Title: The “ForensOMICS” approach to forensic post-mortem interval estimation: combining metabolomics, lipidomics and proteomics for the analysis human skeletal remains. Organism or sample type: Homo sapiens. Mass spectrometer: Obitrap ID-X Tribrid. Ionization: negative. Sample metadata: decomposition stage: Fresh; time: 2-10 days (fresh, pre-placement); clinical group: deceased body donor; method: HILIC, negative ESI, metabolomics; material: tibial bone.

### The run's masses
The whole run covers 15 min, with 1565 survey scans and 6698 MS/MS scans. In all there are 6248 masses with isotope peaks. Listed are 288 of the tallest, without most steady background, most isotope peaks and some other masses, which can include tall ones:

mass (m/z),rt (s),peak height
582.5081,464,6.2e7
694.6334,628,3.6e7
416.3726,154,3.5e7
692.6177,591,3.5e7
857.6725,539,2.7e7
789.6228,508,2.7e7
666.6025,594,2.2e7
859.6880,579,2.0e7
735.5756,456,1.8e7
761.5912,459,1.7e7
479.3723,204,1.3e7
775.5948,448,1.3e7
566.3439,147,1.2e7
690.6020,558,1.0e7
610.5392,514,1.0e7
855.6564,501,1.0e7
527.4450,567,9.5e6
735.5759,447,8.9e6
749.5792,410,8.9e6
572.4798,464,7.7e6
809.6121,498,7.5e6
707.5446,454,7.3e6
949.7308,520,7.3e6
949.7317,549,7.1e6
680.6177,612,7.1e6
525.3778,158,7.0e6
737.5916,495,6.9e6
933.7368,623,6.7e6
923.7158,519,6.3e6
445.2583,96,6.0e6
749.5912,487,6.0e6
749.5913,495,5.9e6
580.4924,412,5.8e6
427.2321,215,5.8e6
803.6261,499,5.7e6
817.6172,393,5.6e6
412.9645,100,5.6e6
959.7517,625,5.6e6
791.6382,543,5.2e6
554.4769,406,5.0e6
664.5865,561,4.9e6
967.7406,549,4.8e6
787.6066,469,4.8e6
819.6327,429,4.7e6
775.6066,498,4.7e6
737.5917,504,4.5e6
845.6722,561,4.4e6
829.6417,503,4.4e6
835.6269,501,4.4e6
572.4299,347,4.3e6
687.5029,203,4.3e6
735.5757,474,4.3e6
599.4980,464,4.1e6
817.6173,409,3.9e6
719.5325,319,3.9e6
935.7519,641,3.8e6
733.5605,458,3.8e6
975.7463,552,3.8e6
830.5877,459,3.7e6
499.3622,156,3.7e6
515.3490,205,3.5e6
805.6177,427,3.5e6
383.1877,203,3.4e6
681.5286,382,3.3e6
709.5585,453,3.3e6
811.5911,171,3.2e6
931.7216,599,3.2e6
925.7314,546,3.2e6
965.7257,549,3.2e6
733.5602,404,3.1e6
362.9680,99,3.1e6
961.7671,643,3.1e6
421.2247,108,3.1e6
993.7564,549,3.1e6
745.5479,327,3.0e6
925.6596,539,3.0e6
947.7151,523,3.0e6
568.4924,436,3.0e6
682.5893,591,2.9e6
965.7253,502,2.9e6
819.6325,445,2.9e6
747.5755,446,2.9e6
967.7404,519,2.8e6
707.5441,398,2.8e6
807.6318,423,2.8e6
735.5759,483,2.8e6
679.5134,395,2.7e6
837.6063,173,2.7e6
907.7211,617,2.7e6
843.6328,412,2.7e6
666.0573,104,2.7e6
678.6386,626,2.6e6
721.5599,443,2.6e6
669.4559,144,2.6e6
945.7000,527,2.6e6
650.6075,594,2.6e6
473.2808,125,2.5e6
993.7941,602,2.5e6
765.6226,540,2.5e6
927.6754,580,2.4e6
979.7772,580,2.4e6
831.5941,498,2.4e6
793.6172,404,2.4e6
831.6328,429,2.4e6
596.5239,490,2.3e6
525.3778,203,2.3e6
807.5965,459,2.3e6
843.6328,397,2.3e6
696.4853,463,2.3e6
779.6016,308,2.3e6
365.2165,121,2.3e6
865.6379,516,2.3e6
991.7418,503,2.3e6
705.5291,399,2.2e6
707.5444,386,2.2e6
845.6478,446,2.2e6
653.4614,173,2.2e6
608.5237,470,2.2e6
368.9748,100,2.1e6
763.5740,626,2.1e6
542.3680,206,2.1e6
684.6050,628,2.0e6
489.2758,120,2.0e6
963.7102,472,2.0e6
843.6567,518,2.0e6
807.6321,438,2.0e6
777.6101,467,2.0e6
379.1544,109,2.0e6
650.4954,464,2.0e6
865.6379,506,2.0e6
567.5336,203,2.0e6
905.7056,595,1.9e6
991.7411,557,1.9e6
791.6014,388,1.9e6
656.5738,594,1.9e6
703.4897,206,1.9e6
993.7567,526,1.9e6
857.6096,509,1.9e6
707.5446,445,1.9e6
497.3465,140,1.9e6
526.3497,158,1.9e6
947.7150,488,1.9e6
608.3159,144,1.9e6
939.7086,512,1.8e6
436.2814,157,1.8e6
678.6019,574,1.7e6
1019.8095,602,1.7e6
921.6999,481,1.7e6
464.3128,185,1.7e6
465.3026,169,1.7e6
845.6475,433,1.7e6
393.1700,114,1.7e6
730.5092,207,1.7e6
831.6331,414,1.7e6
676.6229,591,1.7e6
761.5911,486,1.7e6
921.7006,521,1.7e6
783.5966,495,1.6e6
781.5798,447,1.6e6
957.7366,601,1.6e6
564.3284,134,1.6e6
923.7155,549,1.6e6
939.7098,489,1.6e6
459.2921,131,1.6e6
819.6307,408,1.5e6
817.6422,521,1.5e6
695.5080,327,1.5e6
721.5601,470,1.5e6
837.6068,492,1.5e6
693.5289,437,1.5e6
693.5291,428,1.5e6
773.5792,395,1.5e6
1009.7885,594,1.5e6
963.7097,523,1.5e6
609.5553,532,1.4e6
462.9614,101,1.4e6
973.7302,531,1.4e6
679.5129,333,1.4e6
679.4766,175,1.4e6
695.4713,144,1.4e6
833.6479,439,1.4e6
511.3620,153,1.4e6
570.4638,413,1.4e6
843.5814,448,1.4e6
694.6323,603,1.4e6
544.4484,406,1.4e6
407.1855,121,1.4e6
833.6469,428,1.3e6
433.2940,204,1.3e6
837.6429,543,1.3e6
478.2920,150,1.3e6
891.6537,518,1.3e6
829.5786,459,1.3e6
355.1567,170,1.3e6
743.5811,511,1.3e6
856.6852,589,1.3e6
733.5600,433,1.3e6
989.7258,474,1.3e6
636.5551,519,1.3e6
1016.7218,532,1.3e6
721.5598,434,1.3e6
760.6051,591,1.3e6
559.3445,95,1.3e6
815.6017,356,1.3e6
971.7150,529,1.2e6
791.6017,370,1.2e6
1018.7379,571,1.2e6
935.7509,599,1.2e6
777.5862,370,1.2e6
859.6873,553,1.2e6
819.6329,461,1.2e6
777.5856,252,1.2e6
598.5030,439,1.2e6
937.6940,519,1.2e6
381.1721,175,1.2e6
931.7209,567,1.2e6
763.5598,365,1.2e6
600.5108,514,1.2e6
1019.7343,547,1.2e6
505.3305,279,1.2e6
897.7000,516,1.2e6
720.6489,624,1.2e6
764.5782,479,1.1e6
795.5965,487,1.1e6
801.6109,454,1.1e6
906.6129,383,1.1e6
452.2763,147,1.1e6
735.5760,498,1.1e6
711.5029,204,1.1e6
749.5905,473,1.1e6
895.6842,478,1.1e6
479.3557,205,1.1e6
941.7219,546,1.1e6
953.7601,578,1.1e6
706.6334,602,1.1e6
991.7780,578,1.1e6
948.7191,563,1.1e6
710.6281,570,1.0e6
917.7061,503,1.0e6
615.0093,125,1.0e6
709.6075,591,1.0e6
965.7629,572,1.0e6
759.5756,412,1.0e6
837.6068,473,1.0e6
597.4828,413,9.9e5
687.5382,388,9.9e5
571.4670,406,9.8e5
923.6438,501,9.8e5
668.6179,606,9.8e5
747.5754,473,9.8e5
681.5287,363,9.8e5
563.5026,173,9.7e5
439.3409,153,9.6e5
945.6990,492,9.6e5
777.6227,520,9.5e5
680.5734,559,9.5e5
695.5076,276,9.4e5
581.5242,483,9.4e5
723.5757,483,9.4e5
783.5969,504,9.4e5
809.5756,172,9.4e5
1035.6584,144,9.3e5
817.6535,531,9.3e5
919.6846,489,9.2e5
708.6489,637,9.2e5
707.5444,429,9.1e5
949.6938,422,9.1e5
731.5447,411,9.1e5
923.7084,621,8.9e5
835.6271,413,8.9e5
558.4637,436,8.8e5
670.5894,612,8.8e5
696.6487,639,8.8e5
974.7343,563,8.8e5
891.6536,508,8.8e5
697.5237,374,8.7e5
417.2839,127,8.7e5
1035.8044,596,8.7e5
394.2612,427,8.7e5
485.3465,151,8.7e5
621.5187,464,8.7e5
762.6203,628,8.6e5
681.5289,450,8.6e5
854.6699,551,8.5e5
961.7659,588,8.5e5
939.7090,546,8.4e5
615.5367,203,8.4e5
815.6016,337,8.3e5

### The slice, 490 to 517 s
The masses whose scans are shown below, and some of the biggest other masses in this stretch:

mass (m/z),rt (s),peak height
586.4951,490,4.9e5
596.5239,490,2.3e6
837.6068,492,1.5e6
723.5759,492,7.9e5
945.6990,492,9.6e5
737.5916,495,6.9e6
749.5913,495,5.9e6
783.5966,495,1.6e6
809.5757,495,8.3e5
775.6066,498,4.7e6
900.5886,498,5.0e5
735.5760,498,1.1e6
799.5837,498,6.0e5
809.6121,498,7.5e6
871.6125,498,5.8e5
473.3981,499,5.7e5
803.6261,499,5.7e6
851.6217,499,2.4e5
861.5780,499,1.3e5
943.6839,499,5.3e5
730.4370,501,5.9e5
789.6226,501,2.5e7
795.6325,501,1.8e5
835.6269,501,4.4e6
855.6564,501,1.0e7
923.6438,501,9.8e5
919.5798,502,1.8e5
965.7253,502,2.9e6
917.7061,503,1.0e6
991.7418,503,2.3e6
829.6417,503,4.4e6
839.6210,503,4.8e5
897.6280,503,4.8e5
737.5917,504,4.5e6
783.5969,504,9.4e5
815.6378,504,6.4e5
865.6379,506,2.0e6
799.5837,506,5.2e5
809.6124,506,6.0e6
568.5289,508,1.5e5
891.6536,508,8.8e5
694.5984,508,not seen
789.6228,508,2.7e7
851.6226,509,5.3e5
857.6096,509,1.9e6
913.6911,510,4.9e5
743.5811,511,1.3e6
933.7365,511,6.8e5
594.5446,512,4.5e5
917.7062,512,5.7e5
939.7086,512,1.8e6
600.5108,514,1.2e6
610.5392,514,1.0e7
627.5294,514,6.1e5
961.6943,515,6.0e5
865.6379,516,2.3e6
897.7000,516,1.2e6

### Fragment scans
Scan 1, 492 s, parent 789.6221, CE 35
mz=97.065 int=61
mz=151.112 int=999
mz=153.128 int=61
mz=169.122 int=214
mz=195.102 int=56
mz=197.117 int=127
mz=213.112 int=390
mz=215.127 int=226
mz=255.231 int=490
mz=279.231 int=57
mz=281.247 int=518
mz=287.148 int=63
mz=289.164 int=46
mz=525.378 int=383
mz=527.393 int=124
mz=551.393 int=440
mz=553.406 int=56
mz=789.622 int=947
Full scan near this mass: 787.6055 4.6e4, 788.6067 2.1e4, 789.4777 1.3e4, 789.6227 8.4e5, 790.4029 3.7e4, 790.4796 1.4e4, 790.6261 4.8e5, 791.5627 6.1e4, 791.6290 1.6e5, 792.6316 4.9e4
Ion formula probably C48H85O8-.

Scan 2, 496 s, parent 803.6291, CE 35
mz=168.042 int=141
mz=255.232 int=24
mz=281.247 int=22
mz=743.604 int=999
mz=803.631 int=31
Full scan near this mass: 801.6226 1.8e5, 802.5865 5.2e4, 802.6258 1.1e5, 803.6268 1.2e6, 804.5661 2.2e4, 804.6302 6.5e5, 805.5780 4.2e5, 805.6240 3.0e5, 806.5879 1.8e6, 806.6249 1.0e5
Fragments: 743.604 C42H84N2O6P-, 168.042 C4H11NO4P-. Lipid: SM 38:1;O2 (C43H87N2O6P, [M+HCOO]-).

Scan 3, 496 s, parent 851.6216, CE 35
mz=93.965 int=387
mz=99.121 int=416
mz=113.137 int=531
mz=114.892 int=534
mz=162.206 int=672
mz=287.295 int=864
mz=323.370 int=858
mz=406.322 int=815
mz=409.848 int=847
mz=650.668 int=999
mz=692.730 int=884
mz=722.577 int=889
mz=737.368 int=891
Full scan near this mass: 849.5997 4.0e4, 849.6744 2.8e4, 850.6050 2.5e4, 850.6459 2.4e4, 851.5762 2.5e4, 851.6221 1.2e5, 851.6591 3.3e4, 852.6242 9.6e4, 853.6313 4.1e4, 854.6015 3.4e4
Neutral losses: C5H7NO3 to 722.577. Ion formula probably C46H89N2NaO8P-. This ion alone may not settle the call.

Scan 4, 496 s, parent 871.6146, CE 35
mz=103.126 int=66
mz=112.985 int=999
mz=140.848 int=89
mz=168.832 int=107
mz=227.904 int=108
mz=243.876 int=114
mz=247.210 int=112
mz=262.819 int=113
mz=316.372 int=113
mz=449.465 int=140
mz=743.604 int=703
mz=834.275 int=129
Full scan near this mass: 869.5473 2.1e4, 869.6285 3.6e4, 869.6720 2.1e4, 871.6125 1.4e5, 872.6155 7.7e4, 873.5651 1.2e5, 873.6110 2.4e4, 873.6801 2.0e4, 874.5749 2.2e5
Appears at about the same time as scan 2, and the two masses fit one molecule, C43H87N2O6P, as [M+HCOO]- there and [M+HCOO+HCOONa]- here. That would make the ion C45H89N2NaO10P-.

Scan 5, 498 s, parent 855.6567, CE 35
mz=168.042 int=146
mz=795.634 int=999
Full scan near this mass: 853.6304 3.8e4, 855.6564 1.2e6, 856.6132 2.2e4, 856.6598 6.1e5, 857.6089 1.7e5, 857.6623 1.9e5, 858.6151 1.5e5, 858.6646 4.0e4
[M+HCOO]- of SM 42:3;O2, C47H91N2O6P. Estimated probability 0.98.

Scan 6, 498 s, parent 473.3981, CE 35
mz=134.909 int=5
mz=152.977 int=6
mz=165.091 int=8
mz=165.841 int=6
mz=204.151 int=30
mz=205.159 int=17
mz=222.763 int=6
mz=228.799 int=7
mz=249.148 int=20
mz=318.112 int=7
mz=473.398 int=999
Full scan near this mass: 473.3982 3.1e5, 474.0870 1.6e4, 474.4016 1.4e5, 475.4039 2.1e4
Fragment formulas: 249.148 C15H21O3-, 205.159 C14H21O-. Ion C31H53O3-, likely [M-H]- of C31H54O3; structure open. Estimated probability 0.95. Likely class: Benzene and substituted derivatives.
Structure candidates for C31H54O3 [M-H]-, most likely first: hexadecyl 3,5-ditert-butyl-4-hydroxybenzoate, CCCCCCCCCCCCCCCCOC(=O)c1cc(C(C)(C)C)c(O)c(C(C)(C)C)c1 46% | hexadecyl 3,5-dibutyl-4-hydroxybenzoate, CCCCCCCCCCCCCCCCOC(=O)c1cc(CCCC)c(O)c(CCCC)c1 12% | hexadecyl 4-hydroxy-3,5-bis(2-methylpropyl)benzoate, CCCCCCCCCCCCCCCCOC(=O)c1cc(CC(C)C)c(O)c(CC(C)C)c1 4% | something else 38%

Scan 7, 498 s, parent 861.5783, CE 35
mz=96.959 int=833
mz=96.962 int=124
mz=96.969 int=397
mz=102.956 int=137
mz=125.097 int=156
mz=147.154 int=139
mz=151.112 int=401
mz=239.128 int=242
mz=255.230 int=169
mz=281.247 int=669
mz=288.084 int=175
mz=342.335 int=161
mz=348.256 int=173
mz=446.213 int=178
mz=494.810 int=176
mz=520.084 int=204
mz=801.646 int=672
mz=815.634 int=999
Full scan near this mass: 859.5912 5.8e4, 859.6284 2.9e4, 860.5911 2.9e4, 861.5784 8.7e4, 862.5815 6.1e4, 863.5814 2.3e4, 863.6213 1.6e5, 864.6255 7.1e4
No annotation.

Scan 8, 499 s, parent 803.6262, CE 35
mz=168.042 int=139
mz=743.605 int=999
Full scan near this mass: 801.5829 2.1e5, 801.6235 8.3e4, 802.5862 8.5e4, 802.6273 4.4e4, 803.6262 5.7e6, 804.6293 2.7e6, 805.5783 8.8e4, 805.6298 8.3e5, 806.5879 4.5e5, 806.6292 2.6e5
[M+HCOO]- of SM 38:1;O2, C43H87N2O6P. Estimated probability 0.99.

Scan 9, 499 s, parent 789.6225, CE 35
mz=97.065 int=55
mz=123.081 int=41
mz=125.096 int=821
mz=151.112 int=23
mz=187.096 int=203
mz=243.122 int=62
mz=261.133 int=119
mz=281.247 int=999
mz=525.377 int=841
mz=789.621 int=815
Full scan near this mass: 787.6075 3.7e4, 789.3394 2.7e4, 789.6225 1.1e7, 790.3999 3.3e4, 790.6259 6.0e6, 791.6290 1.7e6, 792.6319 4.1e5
Fragments: 525.377 C30H53O7-, 281.247 C18H33O2-, 187.096 C9H15O4-, 125.096 C8H13O-. Ion formula probably C48H85O8-.

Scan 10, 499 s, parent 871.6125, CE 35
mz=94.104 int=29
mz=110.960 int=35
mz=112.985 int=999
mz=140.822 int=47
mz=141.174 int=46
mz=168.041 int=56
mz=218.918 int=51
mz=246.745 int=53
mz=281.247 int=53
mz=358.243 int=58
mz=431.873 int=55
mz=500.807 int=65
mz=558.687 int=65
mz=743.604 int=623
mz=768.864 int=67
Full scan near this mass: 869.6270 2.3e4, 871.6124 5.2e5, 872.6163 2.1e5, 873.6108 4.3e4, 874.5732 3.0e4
Appears at about the same time as scan 2, and together they fit one molecule, C43H87N2O6P, as [M+HCOO]- there and [M+HCOO+HCOONa]- here. So this ion is probably C45H89N2NaO10P-.

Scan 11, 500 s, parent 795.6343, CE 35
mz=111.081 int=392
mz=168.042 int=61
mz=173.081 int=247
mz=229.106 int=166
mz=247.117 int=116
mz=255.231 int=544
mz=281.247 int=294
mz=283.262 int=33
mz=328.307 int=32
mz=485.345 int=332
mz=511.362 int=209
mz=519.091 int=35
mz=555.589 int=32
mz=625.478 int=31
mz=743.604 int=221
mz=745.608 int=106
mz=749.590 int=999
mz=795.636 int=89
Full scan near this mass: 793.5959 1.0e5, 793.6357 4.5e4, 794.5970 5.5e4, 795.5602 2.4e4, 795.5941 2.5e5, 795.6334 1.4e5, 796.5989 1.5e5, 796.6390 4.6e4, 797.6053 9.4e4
Elutes with scan 5, which has this ion among its fragments, so it may be a piece formed before the scan. From this scan alone: Neutral losses: C2H6O to 749.590. The spectrum may be mixed.

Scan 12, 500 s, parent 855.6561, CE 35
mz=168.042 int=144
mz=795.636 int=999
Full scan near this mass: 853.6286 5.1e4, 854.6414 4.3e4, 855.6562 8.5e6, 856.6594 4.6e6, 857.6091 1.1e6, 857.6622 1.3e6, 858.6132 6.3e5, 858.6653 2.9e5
Fragments: 795.636 C46H88N2O6P-, 168.042 C4H11NO4P-. [M+HCOO]- of SM 42:3;O2, C47H91N2O6P. Estimated probability 0.98.

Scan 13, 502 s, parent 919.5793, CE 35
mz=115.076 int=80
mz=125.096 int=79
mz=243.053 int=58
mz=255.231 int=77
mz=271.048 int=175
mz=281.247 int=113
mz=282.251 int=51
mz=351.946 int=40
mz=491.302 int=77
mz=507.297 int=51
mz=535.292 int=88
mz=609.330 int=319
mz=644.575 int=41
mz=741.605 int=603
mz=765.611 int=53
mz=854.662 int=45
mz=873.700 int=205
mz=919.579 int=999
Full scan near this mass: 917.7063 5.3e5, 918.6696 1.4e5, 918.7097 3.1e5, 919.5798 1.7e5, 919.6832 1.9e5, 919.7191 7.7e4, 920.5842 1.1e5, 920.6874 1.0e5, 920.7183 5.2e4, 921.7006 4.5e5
Unassigned. The spectrum may be mixed.

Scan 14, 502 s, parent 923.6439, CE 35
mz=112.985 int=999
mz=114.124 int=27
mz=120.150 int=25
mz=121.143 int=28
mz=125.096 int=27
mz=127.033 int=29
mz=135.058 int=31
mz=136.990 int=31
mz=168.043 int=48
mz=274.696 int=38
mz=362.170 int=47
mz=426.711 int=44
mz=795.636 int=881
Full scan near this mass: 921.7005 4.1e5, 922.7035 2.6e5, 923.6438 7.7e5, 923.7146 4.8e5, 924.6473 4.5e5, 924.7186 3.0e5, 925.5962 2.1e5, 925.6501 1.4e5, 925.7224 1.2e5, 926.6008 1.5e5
Elutes with scan 5, and the two masses fit one molecule, C47H91N2O6P, as [M+HCOO]- there and [M+HCOO+HCOONa]- here. That would make the ion C49H93N2NaO10P-.

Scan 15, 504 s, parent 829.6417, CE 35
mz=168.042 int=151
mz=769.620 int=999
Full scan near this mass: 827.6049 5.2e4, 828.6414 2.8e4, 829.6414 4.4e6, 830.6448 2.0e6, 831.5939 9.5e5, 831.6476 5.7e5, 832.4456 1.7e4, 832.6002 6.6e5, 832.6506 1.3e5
[M+HCOO]- of SM 40:2;O2, C45H89N2O6P. Estimated probability 0.91.

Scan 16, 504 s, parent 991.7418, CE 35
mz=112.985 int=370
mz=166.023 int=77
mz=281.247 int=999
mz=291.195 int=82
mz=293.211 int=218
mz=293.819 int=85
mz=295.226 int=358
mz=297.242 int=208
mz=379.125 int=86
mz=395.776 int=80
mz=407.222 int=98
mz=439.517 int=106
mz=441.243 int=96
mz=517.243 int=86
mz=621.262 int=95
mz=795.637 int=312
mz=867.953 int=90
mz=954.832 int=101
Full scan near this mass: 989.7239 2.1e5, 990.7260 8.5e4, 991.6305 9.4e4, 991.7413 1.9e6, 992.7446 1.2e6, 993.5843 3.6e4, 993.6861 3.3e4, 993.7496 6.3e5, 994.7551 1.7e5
No confident match or formula.

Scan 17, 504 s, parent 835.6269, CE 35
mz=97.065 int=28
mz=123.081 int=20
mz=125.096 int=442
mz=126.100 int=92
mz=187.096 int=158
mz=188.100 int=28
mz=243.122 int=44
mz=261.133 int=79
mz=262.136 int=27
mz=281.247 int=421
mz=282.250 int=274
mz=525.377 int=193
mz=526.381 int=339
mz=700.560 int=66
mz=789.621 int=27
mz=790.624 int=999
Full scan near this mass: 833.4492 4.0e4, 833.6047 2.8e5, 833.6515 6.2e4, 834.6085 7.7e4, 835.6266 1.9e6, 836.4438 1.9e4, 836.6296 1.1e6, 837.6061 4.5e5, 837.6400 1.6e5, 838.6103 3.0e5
Composition C49H87O10-; not identified further. This scan alone may not settle the call. Much of the strong signal is not assigned to this ion.

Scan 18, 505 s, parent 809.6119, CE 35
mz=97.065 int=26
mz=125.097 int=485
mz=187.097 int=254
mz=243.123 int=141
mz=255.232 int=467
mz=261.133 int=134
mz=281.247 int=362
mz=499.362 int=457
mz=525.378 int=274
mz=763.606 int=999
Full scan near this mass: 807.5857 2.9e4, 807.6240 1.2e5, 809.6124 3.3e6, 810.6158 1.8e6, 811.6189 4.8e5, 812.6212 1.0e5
Composition C47H85O10-; not identified further. Estimated probability 1.00. Likely class: Glycerolipids.

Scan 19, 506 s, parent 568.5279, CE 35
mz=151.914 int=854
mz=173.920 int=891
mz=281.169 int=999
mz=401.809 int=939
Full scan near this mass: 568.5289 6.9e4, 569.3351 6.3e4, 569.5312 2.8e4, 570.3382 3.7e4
Reads as inorganic or metal-containing ion. Estimated probability 0.65.

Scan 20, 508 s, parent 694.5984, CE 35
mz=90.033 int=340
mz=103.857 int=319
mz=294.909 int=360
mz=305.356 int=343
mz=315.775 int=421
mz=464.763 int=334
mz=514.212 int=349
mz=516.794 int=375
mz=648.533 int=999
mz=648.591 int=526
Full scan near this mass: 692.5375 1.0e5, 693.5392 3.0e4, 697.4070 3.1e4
Reads as inorganic or metal-containing ion. Estimated probability 0.65.

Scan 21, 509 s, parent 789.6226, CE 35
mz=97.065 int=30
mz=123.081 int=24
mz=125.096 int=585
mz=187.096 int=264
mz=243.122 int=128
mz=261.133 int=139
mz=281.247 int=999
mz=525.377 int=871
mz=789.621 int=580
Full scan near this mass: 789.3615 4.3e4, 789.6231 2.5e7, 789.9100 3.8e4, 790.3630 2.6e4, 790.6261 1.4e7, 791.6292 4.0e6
Assigned product ions: 525.377 C30H53O7-, 281.247 C18H33O2-, 261.133 C12H21O6-, 243.122 C12H19O5-, 187.096 C9H15O4-, 125.096 C8H13O-. Ion formula probably C48H85O8-.

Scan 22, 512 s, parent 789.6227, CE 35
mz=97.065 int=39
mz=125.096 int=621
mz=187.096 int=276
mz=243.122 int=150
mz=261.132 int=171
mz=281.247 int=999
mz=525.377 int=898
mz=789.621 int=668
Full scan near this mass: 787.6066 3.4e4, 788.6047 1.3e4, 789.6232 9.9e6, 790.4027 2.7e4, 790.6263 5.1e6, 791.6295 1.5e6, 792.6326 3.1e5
Ion formula probably C48H85O8-.

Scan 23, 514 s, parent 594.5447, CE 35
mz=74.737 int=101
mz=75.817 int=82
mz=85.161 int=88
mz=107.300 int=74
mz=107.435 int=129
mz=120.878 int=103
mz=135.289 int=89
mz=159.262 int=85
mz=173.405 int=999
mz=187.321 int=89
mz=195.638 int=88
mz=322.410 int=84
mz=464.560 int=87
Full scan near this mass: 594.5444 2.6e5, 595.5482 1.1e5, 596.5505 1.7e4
Ion formula probably C37H72NO4-. This ion alone may not settle the call. Much of the strong signal is not assigned to this ion.

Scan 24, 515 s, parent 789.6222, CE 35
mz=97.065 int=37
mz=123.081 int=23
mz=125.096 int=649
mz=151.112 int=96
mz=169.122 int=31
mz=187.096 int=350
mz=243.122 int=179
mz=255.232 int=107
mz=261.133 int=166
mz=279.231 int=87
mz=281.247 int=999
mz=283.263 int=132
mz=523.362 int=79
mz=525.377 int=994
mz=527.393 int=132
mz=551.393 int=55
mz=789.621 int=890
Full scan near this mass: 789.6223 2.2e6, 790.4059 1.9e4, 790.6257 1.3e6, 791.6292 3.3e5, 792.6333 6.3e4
Peaks explained: 525.377 C30H53O7-, 281.247 C18H33O2-, 261.133 C12H21O6-, 243.122 C12H19O5-, 187.096 C9H15O4-, 125.096 C8H13O-. Ion formula probably C48H85O8-.

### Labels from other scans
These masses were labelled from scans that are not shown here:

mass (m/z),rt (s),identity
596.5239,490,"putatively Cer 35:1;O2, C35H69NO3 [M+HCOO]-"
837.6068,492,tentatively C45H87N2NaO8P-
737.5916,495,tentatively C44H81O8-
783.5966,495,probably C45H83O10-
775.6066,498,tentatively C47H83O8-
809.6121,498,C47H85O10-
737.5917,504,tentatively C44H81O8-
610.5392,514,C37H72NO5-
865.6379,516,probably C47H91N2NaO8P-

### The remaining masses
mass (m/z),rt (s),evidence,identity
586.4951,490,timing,probably [M+Cl]- of the molecule that gives 596.5239 (putatively Cer 35:1;O2)
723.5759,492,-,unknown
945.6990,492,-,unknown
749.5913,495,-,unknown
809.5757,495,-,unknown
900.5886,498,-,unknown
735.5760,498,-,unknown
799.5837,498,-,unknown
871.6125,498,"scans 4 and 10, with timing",probably [M+HCOO+HCOONa]- of the molecule that gives 803.6261 (SM 38:1;O2)
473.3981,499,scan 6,probably C31H54O3 [M-H]-
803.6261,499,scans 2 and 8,"SM 38:1;O2, C43H87N2O6P [M+HCOO]-"
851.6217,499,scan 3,tentatively C46H89N2NaO8P-
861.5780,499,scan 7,unknown
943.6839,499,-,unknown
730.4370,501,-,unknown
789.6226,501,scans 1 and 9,tentatively C48H85O8-
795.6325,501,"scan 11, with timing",probably an in-source fragment of the molecule that gives 855.6564 (SM 42:3;O2)
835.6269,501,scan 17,probably C49H87O10- (the spectrum may be mixed)
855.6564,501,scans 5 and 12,"SM 42:3;O2, C47H91N2O6P [M+HCOO]-"
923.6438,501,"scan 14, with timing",probably [M+HCOO+HCOONa]- of the molecule that gives 855.6564 (SM 42:3;O2)
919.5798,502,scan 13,unknown
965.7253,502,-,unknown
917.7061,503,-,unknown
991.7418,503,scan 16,unknown
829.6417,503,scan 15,"SM 40:2;O2, C45H89N2O6P [M+HCOO]-"
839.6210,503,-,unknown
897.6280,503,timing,probably [M+HCOO+HCOONa]- of the molecule that gives 829.6417 (SM 40:2;O2)
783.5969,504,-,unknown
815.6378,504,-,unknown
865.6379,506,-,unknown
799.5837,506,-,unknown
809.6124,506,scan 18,C47H85O10-
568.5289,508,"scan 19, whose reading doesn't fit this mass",unknown
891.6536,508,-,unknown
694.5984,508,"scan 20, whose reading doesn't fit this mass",unknown
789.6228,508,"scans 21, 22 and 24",tentatively C48H85O8-
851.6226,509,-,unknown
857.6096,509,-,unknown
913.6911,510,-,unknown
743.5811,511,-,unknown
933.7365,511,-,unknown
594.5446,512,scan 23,tentatively C37H72NO4- (the spectrum may be mixed)
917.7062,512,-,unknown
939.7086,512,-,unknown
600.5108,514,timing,probably [M+Cl]- of the molecule that gives 610.5392 (C36H71NO3)
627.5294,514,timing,probably [M+NO3]- of the molecule that gives 610.5392 (C36H71NO3)
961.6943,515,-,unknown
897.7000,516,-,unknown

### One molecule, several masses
- At 490 s, 2 masses probably come from one molecule, putatively Cer 35:1;O2 (C35H69NO3): 596.5239 [M+HCOO]- and 586.4951 [M+Cl]-.
- At 499 s, 2 masses probably come from one molecule, SM 38:1;O2 (C43H87N2O6P): 803.6261 [M+HCOO]- and 871.6125 [M+HCOO+HCOONa]-.
- At 501 s, 3 masses probably come from one molecule, SM 42:3;O2 (C47H91N2O6P): 855.6564 [M+HCOO]-, 923.6438 [M+HCOO+HCOONa]- and 795.6325 fragment.
- At 503 s, 2 masses probably come from one molecule, SM 40:2;O2 (C45H89N2O6P): 829.6417 [M+HCOO]- and 897.6280 [M+HCOO+HCOONa]-.
- At 514 s, 3 masses probably come from one molecule, C36H71NO3: 610.5392 [M+HCOO]-, 600.5108 [M+Cl]- and 627.5294 [M+NO3]-.